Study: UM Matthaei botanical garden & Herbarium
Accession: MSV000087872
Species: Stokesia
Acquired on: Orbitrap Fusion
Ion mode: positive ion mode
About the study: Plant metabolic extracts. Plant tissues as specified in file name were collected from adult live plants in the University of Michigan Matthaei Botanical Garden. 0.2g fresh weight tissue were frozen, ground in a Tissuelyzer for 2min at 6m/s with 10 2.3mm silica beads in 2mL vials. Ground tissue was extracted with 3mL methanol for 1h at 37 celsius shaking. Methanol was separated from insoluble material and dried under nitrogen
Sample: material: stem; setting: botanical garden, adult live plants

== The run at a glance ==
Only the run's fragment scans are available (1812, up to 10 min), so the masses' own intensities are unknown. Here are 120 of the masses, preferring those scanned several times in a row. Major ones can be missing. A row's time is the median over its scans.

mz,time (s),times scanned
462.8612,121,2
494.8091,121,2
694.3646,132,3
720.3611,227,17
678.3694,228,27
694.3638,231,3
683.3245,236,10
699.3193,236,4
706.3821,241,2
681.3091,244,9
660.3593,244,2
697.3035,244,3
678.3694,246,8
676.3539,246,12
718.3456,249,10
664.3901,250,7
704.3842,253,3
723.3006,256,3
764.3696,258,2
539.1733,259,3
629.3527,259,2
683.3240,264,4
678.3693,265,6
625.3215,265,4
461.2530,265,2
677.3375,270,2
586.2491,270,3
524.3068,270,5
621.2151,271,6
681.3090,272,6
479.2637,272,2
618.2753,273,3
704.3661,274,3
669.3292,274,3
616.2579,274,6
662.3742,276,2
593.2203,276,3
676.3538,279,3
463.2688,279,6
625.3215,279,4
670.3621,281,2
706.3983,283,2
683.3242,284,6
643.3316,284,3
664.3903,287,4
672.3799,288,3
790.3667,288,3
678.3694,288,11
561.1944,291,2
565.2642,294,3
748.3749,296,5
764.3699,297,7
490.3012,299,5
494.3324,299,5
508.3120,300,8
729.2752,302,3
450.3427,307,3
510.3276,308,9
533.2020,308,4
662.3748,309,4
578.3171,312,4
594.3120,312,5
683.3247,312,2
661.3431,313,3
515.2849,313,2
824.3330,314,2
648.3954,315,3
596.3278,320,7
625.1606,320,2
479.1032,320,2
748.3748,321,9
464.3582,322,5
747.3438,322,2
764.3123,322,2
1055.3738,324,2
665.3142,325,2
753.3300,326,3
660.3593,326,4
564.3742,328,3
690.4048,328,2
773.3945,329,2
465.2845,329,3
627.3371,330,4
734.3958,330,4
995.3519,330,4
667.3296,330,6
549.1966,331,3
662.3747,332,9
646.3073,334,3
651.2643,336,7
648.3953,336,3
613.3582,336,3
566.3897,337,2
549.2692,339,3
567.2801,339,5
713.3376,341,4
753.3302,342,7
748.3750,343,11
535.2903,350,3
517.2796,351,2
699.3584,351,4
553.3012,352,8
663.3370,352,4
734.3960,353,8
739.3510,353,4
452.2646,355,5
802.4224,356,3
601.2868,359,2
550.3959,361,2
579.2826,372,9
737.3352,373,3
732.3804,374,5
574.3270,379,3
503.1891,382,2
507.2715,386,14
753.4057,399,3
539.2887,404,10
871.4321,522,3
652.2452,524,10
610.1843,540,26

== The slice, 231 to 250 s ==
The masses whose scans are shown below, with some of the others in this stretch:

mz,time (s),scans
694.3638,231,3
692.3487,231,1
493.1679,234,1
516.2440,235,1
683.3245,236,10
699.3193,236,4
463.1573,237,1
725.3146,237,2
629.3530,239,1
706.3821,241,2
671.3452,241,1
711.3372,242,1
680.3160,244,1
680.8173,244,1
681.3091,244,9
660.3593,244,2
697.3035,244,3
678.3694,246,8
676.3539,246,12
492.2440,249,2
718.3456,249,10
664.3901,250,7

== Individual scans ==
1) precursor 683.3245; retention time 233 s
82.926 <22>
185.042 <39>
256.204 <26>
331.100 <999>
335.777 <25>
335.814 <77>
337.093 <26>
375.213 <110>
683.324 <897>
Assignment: C32H52NaO14+; most likely C32H52O14 as [M+Na]+. No structure assigned. Class: Prenol lipids.
Peaks: 331.100 C12H20NaO9+ | 375.213 C20H32NaO5+ | 683.324 C32H52NaO14+ (precursor)

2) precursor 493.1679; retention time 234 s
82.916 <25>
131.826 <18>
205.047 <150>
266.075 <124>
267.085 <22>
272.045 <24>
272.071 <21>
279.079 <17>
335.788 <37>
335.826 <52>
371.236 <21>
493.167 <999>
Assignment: Ion formula probably C19H34KO12+. This ion alone may not settle the call.

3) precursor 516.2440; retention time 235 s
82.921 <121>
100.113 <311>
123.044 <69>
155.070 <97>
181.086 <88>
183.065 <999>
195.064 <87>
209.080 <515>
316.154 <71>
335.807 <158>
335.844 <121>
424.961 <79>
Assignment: Ion formula probably C24H38NO11+.
Peaks: 100.113 C6H14N+ | 123.044 C7H7O2+ | 155.070 C8H11O3+ | 181.086 C10H13O3+ | 183.065 C9H11O4+ | 195.064 C10H11O4+ | 209.080 C11H13O4+

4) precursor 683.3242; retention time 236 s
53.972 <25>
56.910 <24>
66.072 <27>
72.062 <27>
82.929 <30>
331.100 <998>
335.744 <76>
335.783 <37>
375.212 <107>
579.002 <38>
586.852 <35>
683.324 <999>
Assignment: Composition C32H52NaO14+; not identified further. This scan alone may not settle the call.
Peaks: 331.100 C12H20NaO9+ | 375.212 C29H27+ | 683.324 C32H52NaO14+ (precursor)

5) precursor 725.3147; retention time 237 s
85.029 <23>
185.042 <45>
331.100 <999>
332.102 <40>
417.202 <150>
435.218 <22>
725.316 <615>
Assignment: Ion formula probably C37H50NaO13+.
Peaks: 185.042 C6H10NaO5+ | 331.100 C12H20NaO9+ | 417.202 C25H30NaO4+ | 725.316 C37H50NaO13+ (precursor)

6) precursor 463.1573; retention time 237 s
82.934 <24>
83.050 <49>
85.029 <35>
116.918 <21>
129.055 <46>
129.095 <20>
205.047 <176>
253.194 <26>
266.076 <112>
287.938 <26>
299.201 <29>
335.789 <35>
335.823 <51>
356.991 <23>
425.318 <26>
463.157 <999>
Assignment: Ion formula probably C21H28NaO10+.
Peaks: 83.050 C5H7O+ | 85.029 C4H5O2+ | 129.055 C6H9O3+ | 205.047 C9H10NaO4+ | 266.076 C11H15NaO6+• | 463.157 C21H28NaO10+ (precursor)

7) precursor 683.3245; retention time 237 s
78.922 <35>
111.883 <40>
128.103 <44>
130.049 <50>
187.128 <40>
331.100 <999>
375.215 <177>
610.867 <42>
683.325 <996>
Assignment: Composition C32H52NaO14+; not identified further.
Peaks: 331.100 C12H20NaO9+ | 375.215 C20H32NaO5+ | 683.325 C32H52NaO14+ (precursor)

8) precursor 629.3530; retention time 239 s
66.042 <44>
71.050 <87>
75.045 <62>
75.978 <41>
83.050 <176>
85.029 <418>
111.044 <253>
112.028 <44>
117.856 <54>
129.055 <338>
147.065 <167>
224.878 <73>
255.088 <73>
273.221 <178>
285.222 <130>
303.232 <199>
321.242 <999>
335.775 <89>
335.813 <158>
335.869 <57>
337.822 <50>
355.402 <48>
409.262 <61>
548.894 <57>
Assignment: C32H53O12+; most likely C32H52O12 as [M+H]+. No structure assigned. Class: Prenol lipids.
Peaks: 71.050 C4H7O+ | 75.045 C3H7O2+ | 83.050 C5H7O+ | 85.029 C4H5O2+ | 111.044 C6H7O2+ | 129.055 C6H9O3+ | 147.065 C6H11O4+ | 255.088 C12H15O6+ | 273.221 C19H29O+ | 285.222 C20H29O+ | 303.232 C20H31O2+ | 321.242 C20H33O3+

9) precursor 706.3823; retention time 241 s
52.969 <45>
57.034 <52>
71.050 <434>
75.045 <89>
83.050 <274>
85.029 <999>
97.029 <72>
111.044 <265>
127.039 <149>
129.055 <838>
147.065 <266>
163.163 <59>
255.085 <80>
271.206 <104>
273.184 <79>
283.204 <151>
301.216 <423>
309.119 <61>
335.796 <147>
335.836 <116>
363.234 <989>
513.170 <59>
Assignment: By mass alone: 129.055 C6H9O3+, 127.039 C6H7O3+, 111.044 C6H7O2+, 97.029 C5H5O2+, 85.029 C4H5O2+, 83.050 C5H7O+, 75.045 C3H7O2+, 71.050 C4H7O+, 57.034 C3H5O+. Formula: undetermined. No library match.

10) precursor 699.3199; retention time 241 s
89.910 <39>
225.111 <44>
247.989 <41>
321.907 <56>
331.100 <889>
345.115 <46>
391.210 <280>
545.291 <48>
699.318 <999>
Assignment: Ion formula probably C32H52NaO15+.
Peaks: 225.111 C10H18NaO4+ | 331.100 C12H20NaO9+ | 345.115 C13H22NaO9+ | 391.210 C20H32NaO6+ | 699.318 C32H52NaO15+ (precursor)

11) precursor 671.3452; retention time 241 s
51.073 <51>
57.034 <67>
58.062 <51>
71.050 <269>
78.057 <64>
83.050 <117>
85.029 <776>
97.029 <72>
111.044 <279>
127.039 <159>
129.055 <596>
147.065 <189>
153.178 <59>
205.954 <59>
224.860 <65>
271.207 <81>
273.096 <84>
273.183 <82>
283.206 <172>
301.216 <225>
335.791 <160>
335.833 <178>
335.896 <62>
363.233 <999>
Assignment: By mass alone: 127.039 C6H7O3+, 111.044 C6H7O2+, 97.029 C5H5O2+, 85.029 C4H5O2+, 83.050 C5H7O+, 71.050 C4H7O+, 57.034 C3H5O+. Tentative formulas, best first: C37H51O11+, score 0.13; C30H55O16+, score 0.09. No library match.

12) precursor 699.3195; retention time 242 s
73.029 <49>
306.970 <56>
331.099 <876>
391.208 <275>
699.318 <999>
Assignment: Composition C32H52NaO15+; not identified further.
Peaks: 73.029 C3H5O2+ | 331.099 C12H20NaO9+ | 391.208 C20H32NaO6+ | 699.318 C32H52NaO15+ (precursor)

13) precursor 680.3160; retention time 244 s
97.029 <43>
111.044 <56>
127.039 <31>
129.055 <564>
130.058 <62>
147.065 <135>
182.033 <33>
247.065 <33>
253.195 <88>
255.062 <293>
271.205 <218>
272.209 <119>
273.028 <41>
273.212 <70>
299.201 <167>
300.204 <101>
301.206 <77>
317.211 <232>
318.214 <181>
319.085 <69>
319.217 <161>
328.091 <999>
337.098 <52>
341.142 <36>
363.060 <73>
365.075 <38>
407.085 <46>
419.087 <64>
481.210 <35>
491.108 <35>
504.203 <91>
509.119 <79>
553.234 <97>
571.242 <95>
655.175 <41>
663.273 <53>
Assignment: Ion formula probably C30H50NO16+. This scan alone may not settle the call.

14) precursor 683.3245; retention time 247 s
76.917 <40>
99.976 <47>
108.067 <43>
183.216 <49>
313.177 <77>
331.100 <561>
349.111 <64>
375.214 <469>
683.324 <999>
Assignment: C32H52NaO14+; most likely C32H52O14 as [M+Na]+. No structure assigned. Class: Prenol lipids.
Peaks: 313.177 C18H26NaO3+ | 331.100 C12H20NaO9+ | 349.111 C12H22NaO10+ | 375.214 C20H32NaO5+ | 683.324 C32H52NaO14+ (precursor)

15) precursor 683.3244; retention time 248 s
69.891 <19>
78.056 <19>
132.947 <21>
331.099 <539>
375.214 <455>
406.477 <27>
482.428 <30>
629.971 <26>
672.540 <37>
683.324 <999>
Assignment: Composition C32H52NaO14+; not identified further.
Peaks: 331.099 C12H20NaO9+ | 375.214 C20H32NaO5+ | 683.324 C32H52NaO14+ (precursor)

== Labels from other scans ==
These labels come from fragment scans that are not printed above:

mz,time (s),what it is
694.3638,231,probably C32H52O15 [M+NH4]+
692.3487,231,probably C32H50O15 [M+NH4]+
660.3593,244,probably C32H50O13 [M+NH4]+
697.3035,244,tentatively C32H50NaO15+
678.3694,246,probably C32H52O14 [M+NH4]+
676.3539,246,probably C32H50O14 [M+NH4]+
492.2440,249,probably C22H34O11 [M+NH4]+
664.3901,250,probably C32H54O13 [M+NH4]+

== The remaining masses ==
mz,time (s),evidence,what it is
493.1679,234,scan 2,tentatively C19H34KO12+
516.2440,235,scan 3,tentatively C24H38NO11+
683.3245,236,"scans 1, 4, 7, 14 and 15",probably C32H52O14 [M+Na]+
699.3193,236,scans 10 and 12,tentatively C32H52NaO15+
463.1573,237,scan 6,tentatively C21H28NaO10+
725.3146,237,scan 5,tentatively C37H50NaO13+
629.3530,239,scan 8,probably C32H52O12 [M+H]+
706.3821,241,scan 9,no label
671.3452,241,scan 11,no label
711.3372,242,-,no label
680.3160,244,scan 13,tentatively C30H50NO16+
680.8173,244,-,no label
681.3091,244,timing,probably [M+Na]+ of the molecule that gives 676.3539 (C32H50O14)
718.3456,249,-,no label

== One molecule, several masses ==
- At 246 s, 2 masses probably come from one molecule, C32H50O14: 676.3539 [M+NH4]+ and 681.3091 [M+Na]+.